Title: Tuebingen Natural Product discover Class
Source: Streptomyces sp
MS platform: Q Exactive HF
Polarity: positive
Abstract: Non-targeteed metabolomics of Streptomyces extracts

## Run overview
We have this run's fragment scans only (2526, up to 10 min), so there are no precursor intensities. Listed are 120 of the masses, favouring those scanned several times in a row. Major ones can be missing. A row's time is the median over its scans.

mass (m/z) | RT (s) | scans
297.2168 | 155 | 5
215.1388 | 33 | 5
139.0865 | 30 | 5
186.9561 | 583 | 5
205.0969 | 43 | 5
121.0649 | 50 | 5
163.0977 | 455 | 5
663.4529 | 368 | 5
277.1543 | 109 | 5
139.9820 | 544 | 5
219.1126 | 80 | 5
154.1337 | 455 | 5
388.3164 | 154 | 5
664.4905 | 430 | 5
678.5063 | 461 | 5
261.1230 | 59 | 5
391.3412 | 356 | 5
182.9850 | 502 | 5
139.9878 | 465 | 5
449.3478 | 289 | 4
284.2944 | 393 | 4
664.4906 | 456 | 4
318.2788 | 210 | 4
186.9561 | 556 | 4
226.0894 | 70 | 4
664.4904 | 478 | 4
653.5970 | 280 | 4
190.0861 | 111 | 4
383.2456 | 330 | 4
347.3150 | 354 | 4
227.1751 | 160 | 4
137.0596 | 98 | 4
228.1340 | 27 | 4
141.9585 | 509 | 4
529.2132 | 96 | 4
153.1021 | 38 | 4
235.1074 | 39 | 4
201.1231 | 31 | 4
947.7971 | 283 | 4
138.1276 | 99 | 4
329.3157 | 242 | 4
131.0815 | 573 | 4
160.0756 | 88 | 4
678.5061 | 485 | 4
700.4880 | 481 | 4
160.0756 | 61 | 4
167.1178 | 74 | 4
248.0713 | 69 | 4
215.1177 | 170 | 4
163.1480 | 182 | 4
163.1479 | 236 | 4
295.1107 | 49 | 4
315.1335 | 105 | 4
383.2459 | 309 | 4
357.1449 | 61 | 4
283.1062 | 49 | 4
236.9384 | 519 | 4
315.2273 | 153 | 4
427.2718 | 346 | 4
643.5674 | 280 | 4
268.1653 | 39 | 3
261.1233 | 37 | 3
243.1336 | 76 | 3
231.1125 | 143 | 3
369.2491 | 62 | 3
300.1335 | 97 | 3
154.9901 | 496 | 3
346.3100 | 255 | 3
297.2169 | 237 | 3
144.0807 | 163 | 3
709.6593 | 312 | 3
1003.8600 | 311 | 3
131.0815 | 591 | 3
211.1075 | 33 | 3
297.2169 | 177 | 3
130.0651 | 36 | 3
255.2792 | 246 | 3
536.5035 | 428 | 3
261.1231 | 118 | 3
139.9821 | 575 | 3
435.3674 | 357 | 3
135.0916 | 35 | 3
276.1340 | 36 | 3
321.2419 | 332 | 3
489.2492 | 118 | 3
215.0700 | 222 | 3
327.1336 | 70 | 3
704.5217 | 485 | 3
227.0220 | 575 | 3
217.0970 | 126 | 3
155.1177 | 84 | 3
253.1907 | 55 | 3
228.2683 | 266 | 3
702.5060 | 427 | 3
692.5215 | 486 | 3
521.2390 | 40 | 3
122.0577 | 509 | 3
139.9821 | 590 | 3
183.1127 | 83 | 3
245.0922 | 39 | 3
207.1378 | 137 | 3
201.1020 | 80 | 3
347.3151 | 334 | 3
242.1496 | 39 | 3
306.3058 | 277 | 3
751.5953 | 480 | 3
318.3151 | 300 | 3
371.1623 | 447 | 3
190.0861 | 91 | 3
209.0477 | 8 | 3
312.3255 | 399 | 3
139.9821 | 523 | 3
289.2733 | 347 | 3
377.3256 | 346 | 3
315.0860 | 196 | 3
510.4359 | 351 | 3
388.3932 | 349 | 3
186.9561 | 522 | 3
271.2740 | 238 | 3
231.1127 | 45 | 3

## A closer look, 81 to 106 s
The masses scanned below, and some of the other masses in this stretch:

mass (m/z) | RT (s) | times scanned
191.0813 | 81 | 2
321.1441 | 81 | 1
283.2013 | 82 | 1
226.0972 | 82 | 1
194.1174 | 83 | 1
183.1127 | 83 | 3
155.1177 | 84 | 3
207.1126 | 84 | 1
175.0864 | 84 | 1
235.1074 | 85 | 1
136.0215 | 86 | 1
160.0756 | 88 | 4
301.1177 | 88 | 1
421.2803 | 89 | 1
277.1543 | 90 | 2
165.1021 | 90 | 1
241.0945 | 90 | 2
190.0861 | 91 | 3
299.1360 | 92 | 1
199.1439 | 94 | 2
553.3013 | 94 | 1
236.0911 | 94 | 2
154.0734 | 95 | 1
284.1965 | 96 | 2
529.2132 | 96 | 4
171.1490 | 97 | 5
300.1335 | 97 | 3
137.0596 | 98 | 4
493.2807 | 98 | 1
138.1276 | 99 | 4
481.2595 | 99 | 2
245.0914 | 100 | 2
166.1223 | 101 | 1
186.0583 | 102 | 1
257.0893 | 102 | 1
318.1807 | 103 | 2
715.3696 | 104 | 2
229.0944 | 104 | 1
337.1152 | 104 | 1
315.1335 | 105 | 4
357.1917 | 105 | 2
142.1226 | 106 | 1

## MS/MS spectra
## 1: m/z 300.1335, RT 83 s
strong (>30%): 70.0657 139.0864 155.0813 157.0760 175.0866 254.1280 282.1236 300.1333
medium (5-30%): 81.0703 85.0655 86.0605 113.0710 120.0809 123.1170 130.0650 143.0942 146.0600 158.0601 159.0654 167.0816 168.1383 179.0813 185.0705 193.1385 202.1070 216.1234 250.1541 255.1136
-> Tentatively O=C1C2CC3(O)c4ccccc4NC3N2C(=O)C2CCCN12 or a related isomer (C16H17N3O3, [M+H]+). Class: Indoles and derivatives.
Fragment ions:
m/z 300.1333 C16H18N3O3+ (precursor)
m/z 282.1236 C16H16N3O2+ (H2O lost)
m/z 255.1136 C15H15N2O2+ (CH3NO lost)
m/z 254.1280 C15H16N3O+ (CH2O2 lost)
m/z 185.0705 C11H9N2O+
m/z 179.0813 C9H11N2O2+
m/z 175.0866 C10H11N2O+
m/z 167.0816 C8H11N2O2+
m/z 158.0601 C10H8NO+
m/z 157.0760 C10H9N2+
m/z 155.0813 C7H11N2O2+
m/z 146.0600 C9H8NO+
m/z 139.0864 C7H11N2O+
m/z 130.0650 C9H8N+
m/z 120.0809 C8H10N+
m/z 113.0710 C5H9N2O+
m/z 86.0605 C4H8NO+
m/z 85.0655 C5H9O+
m/z 81.0703 C6H9+
m/z 70.0657 C4H8N+

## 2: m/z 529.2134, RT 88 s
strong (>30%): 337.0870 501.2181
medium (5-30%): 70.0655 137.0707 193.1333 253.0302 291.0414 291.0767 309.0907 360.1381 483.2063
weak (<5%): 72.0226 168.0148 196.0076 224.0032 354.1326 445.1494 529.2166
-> Small ions: 137.0707 C7H9N2O+, 70.0655 C4H8N+. No formula scored well. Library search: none.

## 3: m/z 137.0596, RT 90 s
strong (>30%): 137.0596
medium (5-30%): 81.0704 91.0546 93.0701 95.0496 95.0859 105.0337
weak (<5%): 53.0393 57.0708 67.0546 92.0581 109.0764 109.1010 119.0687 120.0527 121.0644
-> [M+H]+ of C8H8O2; best candidate, uncertain: Methyl benzoate, COC(=O)c1ccccc1. Class: Benzene and substituted derivatives.
Fragment ions:
m/z 137.0596 C8H9O2+ (precursor)
m/z 105.0337 C7H5O+ (CH4O lost)
m/z 95.0496 C6H7O+ (C2H2O lost)
m/z 93.0701 C7H9+ (CO2 lost)
m/z 91.0546 C7H7+ (CH2O2 lost)
m/z 81.0704 C6H9+ (C2O2 lost)
m/z 67.0546 C5H7+ (C3H2O2 lost)
m/z 53.0393 C4H5+ (C4H4O2 lost)
Possible structures for C8H8O2 [M+H]+ (probability):
Methyl benzoate, COC(=O)c1ccccc1, p=0.63
other, p=0.37

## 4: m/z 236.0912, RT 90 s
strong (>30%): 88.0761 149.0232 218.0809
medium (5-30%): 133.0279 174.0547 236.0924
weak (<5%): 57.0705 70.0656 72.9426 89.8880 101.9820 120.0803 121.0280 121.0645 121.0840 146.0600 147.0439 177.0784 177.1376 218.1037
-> [M+H]+ of C12H13NO4; best candidate, uncertain: 2-(morpholine-4-carbonyl)benzoic acid, O=C(O)c1ccccc1C(=O)N1CCOCC1. Class: Oxazinanes.
Fragment ions:
m/z 236.0924 C12H14NO4+ (precursor)
m/z 218.0809 C12H12NO3+ (H2O lost)
m/z 174.0547 C10H8NO2+ (C2H6O2 lost)
m/z 149.0232 C8H5O3+ (C4H9NO lost)
m/z 147.0439 C9H7O2+ (C3H7NO2 lost)
m/z 133.0279 C8H5O2+
m/z 88.0761 C4H10NO+
m/z 70.0656 C4H8N+
Possible structures for C12H13NO4 [M+H]+ (probability):
2-(morpholine-4-carbonyl)benzoic acid, O=C(O)c1ccccc1C(=O)N1CCOCC1, p=0.68
other, p=0.32

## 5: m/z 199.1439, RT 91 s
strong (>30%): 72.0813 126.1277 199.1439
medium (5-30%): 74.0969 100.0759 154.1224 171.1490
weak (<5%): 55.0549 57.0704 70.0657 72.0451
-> Composition C10H19N2O2+; not identified further. Class: Carboxylic acids and derivatives.
Fragment ions:
m/z 199.1439 C10H19N2O2+ (precursor)
m/z 171.1490 C9H19N2O+ (CO lost)
m/z 154.1224 C9H16NO+ (CH3NO lost)
m/z 126.1277 C8H16N+ (C2H3NO2 lost)
m/z 100.0759 C5H10NO+ (C5H9NO lost)
m/z 74.0969 C4H12N+
m/z 72.0813 C4H10N+
m/z 55.0549 C4H7+

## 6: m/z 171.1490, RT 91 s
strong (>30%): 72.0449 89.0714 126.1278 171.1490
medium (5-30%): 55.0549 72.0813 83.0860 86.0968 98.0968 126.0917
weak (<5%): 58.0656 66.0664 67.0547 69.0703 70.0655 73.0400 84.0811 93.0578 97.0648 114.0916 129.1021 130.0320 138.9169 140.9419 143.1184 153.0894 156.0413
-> Composition C9H19N2O+; not identified further. Possibly formed in the source.
Fragment ions:
m/z 171.1490 C9H19N2O+ (precursor)
m/z 126.1278 C8H16N+ (CH3NO lost)
m/z 126.0917 C7H12NO+ (C2H7N lost)
m/z 98.0968 C6H12N+ (C3H7NO lost)
m/z 89.0714 C3H9N2O+ (C6H10 lost)
m/z 86.0968 C5H12N+ (C4H7NO lost)
m/z 83.0860 C6H11+ (C3H8N2O lost)
m/z 72.0813 C4H10N+ (C5H9NO lost)
m/z 72.0449 C3H6NO+ (C6H13N lost)
m/z 55.0549 C4H7+

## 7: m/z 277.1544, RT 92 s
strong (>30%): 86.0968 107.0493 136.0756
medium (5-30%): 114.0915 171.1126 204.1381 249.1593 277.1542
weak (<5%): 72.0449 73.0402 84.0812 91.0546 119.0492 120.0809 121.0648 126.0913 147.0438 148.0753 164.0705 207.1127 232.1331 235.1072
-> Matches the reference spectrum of Cyclo(Tyr-Leu). Formula C15H20N2O3, ion [M+H]+, structure CC(C)CC1NC(=O)C(Cc2ccc(O)cc2)NC1=O. A positional isomer or stereoisomer could give the same spectrum.
Fragment ions:
m/z 277.1542 C15H21N2O3+ (precursor)
m/z 249.1593 C14H21N2O2+ (CO lost)
m/z 232.1331 C14H18NO2+ (CH3NO lost)
m/z 204.1381 C13H18NO+ (C2H3NO2 lost)
m/z 171.1126 C8H15N2O2+
m/z 164.0705 C9H10NO2+
m/z 148.0753 C9H10NO+
m/z 147.0438 C9H7O2+
m/z 136.0756 C8H10NO+
m/z 126.0913 C7H12NO+
m/z 121.0648 C8H9O+
m/z 119.0492 C8H7O+
m/z 114.0915 C6H12NO+
m/z 107.0493 C7H7O+
m/z 91.0546 C7H7+
m/z 86.0968 C5H12N+
m/z 84.0812 C5H10N+
m/z 73.0402 C2H5N2O+
m/z 72.0449 C3H6NO+

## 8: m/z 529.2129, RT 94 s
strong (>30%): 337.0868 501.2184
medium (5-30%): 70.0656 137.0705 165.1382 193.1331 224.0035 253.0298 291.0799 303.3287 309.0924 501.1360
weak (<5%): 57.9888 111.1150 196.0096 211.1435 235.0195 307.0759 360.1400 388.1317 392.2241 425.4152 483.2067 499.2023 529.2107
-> Neutral losses: CO to 501.2184. Small ions: 70.0656 C4H8N+. No formula scored well. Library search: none.

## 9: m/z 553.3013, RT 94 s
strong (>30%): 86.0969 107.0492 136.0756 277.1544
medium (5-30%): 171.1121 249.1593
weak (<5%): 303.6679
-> Comes out with scan 7, and the two masses fit one molecule, C15H20N2O3, as [M+H]+ there and [2M+H]+ here. That would make the ion C30H41N4O6+.
Fragment ions:
m/z 277.1544 C15H21N2O3+
m/z 249.1593 C14H21N2O2+
m/z 171.1121 C8H15N2O2+
m/z 136.0756 C8H10NO+
m/z 107.0492 C7H7O+
m/z 86.0969 C5H12N+

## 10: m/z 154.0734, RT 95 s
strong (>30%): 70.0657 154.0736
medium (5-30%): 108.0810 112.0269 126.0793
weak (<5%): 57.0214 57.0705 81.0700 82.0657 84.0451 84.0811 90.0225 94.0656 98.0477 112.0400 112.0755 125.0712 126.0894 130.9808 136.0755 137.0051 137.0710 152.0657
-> Neutral losses: CO to 126.0793, C3H6 to 112.0269. Small ions: 137.0710 C7H9N2O+, 108.0810 C7H10N+. No formula scored well. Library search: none.

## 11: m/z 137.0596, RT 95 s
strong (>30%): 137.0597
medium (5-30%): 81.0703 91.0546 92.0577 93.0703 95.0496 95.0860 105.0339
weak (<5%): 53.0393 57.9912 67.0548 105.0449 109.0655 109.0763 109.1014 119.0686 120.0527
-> [M+H]+ of C8H8O2; best candidate, uncertain: Methyl benzoate, COC(=O)c1ccccc1. Class: Benzene and substituted derivatives.
Fragment ions:
m/z 137.0597 C8H9O2+ (precursor)
m/z 109.0655 C7H9O+ (CO lost)
m/z 105.0339 C7H5O+ (CH4O lost)
m/z 95.0496 C6H7O+ (C2H2O lost)
m/z 93.0703 C7H9+ (CO2 lost)
m/z 91.0546 C7H7+ (CH2O2 lost)
m/z 81.0703 C6H9+ (C2O2 lost)
m/z 67.0548 C5H7+ (C3H2O2 lost)
m/z 53.0393 C4H5+ (C4H4O2 lost)
Possible structures for C8H8O2 [M+H]+ (probability):
Methyl benzoate, COC(=O)c1ccccc1, p=0.63
other, p=0.37

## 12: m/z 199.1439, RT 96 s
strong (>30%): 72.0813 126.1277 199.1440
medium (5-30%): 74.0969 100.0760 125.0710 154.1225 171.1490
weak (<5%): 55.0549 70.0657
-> Tentatively 3,6-Diisopropylpiperazine-2,5-dione, CC(C)C1NC(=O)C(C(C)C)NC1=O or a related isomer (C10H18N2O2, [M+H]+). Class: Carboxylic acids and derivatives.
Fragment ions:
m/z 199.1440 C10H19N2O2+ (precursor)
m/z 171.1490 C9H19N2O+ (CO lost)
m/z 154.1225 C9H16NO+ (CH3NO lost)
m/z 126.1277 C8H16N+ (C2H3NO2 lost)
m/z 125.0710 C6H9N2O+ (C4H10O lost)
m/z 100.0760 C5H10NO+ (C5H9NO lost)
m/z 74.0969 C4H12N+
m/z 72.0813 C4H10N+
m/z 55.0549 C4H7+

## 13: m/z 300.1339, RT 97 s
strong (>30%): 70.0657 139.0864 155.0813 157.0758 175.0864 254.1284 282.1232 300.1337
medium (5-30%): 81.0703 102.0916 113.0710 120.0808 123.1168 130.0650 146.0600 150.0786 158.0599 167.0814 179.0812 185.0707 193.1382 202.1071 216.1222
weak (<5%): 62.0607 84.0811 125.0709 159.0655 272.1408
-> Tentatively O=C1C2CC3(O)c4ccccc4NC3N2C(=O)C2CCCN12 or a related isomer (C16H17N3O3, [M+H]+). Class: Indoles and derivatives.
Fragment ions:
m/z 300.1337 C16H18N3O3+ (precursor)
m/z 282.1232 C16H16N3O2+ (H2O lost)
m/z 254.1284 C15H16N3O+ (CH2O2 lost)
m/z 185.0707 C11H9N2O+
m/z 179.0812 C9H11N2O2+
m/z 175.0864 C10H11N2O+
m/z 167.0814 C8H11N2O2+
m/z 158.0599 C10H8NO+
m/z 157.0758 C10H9N2+
m/z 155.0813 C7H11N2O2+
m/z 146.0600 C9H8NO+
m/z 139.0864 C7H11N2O+
m/z 130.0650 C9H8N+
m/z 125.0709 C6H9N2O+
m/z 120.0808 C8H10N+
m/z 113.0710 C5H9N2O+
m/z 102.0916 C5H12NO+
m/z 81.0703 C6H9+
m/z 70.0657 C4H8N+
m/z 62.0607 C2H8NO+

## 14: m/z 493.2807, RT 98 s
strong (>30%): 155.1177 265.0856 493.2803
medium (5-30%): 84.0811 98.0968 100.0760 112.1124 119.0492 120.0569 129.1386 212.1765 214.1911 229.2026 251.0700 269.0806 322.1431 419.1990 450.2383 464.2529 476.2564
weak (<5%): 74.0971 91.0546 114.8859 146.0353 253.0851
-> Tentatively O=C1C2c3cc(ccc3OC2c2ccc(O)cc2)C2CC(O)=NCCCN1CCCCNCCCN2 or a related isomer (C28H36N4O4, [M+H]+). Class: 2-arylbenzofuran flavonoids.
Fragment ions:
m/z 493.2803 C28H37N4O4+ (precursor)
m/z 450.2383 C26H32N3O4+ (C2H5N lost)
m/z 322.1431 C20H20NO3+
m/z 269.0806 C16H13O4+
m/z 265.0856 C17H13O3+
m/z 251.0700 C16H11O3+
m/z 229.2026 C11H25N4O+
m/z 214.1911 C11H24N3O+
m/z 212.1765 C11H22N3O+
m/z 155.1177 C8H15N2O+
m/z 146.0353 C7H4N3O+
m/z 129.1386 C7H17N2+
m/z 120.0569 C8H8O+•
m/z 119.0492 C8H7O+
m/z 112.1124 C7H14N+
m/z 100.0760 C5H10NO+
m/z 98.0968 C6H12N+
m/z 91.0546 C7H7+
m/z 84.0811 C5H10N+
Possible structures for C28H36N4O4 [M+H]+ (probability):
O=C1C2c3cc(ccc3OC2c2ccc(O)cc2)C2CC(O)=NCCCN1CCCCNCCCN2, p=0.30
O=C1CC2NCCCNCCCCN(CCCN1)C(=O)C=Cc1ccc(O)c(c1)Oc1ccc2cc1, p=0.12
O=C1CC2NCCCNCCCCN(CCCN1)C(=O)C1c3c(cccc32)OC1c1ccc(O)cc1, p=0.11
O=C1CC2NCCCCNCCCN(CCCN1)C(=O)C1c3cc2ccc3OC1c1ccc(O)cc1, p=0.06
other, p=0.41

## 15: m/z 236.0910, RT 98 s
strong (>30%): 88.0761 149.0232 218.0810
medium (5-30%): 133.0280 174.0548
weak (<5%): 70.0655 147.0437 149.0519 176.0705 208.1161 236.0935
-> [M+H]+ of C12H13NO4; best candidate, uncertain: 2-(morpholine-4-carbonyl)benzoic acid, O=C(O)c1ccccc1C(=O)N1CCOCC1.
Fragment ions:
m/z 236.0935 C12H14NO4+ (precursor)
m/z 218.0810 C12H12NO3+ (H2O lost)
m/z 174.0548 C10H8NO2+ (C2H6O2 lost)
m/z 149.0232 C8H5O3+ (C4H9NO lost)
m/z 147.0437 C9H7O2+ (C3H7NO2 lost)
m/z 133.0280 C8H5O2+
m/z 88.0761 C4H10NO+
Possible structures for C12H13NO4 [M+H]+ (probability):
2-(morpholine-4-carbonyl)benzoic acid, O=C(O)c1ccccc1C(=O)N1CCOCC1, p=0.68
other, p=0.32

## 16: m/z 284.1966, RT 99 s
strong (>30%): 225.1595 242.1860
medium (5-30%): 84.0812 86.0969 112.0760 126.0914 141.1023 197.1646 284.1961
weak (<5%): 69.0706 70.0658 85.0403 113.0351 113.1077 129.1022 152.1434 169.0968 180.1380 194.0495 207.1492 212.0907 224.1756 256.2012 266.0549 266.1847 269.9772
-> Ion C14H26N3O3+, likely [M+H]+ of C14H25N3O3; structure open.
Fragment ions:
m/z 284.1961 C14H26N3O3+ (precursor)
m/z 242.1860 C12H24N3O2+ (C2H2O lost)
m/z 225.1595 C12H21N2O2+ (C2H5NO lost)
m/z 197.1646 C11H21N2O+ (C3H5NO2 lost)
m/z 169.0968 C8H13N2O2+
m/z 141.1023 C7H13N2O+
m/z 126.0914 C7H12NO+
m/z 112.0760 C6H10NO+
m/z 86.0969 C5H12N+
m/z 84.0812 C5H10N+
Possible structures for C14H25N3O3 [M+H]+ (probability):
CC(=O)NCCCCC1NC(=O)C(CC(C)C)NC1=O (in silico), p=0.13
other, p=0.87

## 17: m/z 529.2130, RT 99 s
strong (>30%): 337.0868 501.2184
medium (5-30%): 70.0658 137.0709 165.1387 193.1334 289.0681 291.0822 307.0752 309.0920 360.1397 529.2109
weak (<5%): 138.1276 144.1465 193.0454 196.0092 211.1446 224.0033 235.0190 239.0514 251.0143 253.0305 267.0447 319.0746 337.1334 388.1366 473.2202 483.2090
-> Neutral losses: CO to 501.2184. Small ions: 165.1387 C10H17N2+, 137.0709 C7H9N2O+. No formula scored well. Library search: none.

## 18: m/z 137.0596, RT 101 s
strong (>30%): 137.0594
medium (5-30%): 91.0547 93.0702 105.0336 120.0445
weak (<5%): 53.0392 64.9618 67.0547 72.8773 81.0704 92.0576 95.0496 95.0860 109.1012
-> [M+H]+ of C8H8O2; best candidate, uncertain: Methyl benzoate, COC(=O)c1ccccc1.
Fragment ions:
m/z 137.0594 C8H9O2+ (precursor)
m/z 105.0336 C7H5O+ (CH4O lost)
m/z 95.0496 C6H7O+ (C2H2O lost)
m/z 93.0702 C7H9+ (CO2 lost)
m/z 91.0547 C7H7+ (CH2O2 lost)
m/z 81.0704 C6H9+ (C2O2 lost)
m/z 67.0547 C5H7+ (C3H2O2 lost)
m/z 53.0392 C4H5+ (C4H4O2 lost)
Possible structures for C8H8O2 [M+H]+ (probability):
Methyl benzoate, COC(=O)c1ccccc1, p=0.61
other, p=0.39

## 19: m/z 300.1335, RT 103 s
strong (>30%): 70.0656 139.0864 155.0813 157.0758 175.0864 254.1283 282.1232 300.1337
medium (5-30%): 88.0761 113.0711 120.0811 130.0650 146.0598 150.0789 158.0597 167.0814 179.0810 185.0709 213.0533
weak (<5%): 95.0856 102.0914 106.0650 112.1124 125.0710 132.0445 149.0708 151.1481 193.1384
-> Tentatively O=C1C2CC3(O)c4ccccc4NC3N2C(=O)C2CCCN12 or a related isomer (C16H17N3O3, [M+H]+). Class: Indoles and derivatives.
Fragment ions:
m/z 300.1337 C16H18N3O3+ (precursor)
m/z 282.1232 C16H16N3O2+ (H2O lost)
m/z 254.1283 C15H16N3O+ (CH2O2 lost)
m/z 185.0709 C11H9N2O+
m/z 179.0810 C9H11N2O2+
m/z 175.0864 C10H11N2O+
m/z 167.0814 C8H11N2O2+
m/z 158.0597 C10H8NO+
m/z 157.0758 C10H9N2+
m/z 155.0813 C7H11N2O2+
m/z 146.0598 C9H8NO+
m/z 139.0864 C7H11N2O+
m/z 130.0650 C9H8N+
m/z 120.0811 C8H10N+
m/z 113.0711 C5H9N2O+
m/z 88.0761 C4H10NO+
m/z 70.0656 C4H8N+

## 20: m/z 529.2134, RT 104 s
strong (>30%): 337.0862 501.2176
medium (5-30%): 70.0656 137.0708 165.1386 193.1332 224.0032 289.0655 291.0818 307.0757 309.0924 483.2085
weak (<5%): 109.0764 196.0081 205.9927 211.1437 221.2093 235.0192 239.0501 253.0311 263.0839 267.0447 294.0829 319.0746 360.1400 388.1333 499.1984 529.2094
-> Small ions: 165.1386 C10H17N2+, 137.0708 C7H9N2O+, 70.0656 C4H8N+. No formula scored well. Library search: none.

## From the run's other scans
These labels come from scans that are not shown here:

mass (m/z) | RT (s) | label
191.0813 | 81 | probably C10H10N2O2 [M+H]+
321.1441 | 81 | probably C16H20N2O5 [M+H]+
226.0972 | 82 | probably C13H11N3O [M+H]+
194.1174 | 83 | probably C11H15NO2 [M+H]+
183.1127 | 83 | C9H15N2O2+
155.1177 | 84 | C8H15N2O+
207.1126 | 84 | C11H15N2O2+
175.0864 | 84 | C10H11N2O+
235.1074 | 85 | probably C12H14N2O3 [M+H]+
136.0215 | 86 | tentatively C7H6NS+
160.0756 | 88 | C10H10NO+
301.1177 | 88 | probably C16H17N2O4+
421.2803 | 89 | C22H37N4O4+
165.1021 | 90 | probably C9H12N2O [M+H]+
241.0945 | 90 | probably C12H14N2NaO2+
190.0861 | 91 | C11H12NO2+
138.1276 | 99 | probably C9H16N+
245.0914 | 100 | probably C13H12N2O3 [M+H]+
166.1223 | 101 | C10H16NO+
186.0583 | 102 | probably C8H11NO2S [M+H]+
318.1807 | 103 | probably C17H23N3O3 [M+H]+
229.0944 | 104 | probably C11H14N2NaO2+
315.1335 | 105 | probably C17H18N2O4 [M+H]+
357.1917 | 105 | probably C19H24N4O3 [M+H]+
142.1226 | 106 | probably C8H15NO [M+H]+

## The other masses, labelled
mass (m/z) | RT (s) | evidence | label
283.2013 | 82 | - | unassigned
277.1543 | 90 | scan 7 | putatively Cyclo(Tyr-Leu) or an isomer, C15H20N2O3 [M+H]+
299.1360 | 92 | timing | probably [M+Na]+ of the molecule that gives 277.1543 (putatively Cyclo(Tyr-Leu) or an isomer)
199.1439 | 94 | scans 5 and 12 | tentatively 3,6-Diisopropylpiperazine-2,5-dione or an isomer, C10H18N2O2 [M+H]+
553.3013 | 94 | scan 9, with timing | probably [2M+H]+ of the molecule that gives 277.1543 (putatively Cyclo(Tyr-Leu) or an isomer)
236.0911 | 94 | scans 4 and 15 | tentatively 2-(morpholine-4-carbonyl)benzoic acid, C12H13NO4 [M+H]+
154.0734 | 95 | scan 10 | unassigned
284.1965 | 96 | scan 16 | probably C14H25N3O3 [M+H]+
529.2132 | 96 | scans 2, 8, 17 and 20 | unassigned
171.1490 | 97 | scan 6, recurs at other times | C9H19N2O+ (perhaps background, or a peak's tail)
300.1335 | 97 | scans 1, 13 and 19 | tentatively O=C1C2CC3(O)c4ccccc4NC3N2C(=O)C2CCCN12 or an isomer, C16H17N3O3 [M+H]+
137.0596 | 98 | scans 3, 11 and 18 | tentatively Methyl benzoate, C8H8O2 [M+H]+
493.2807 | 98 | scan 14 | tentatively O=C1C2c3cc(ccc3OC2c2ccc(O)cc2)C2CC(O)=NCCCN1CCCCNCCCN2 or an isomer, C28H36N4O4 [M+H]+
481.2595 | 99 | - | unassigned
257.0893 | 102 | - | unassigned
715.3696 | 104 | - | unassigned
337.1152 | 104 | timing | probably [M+Na]+ of the molecule that gives 315.1335 (C17H18N2O4)

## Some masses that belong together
- At 90 s, 3 masses probably come from one molecule, putatively Cyclo(Tyr-Leu) or an isomer (C15H20N2O3): 277.1543 [M+H]+, 299.1360 [M+Na]+ and 553.3013 [2M+H]+.
- At 105 s, 2 masses probably come from one molecule, C17H18N2O4: 315.1335 [M+H]+ and 337.1152 [M+Na]+.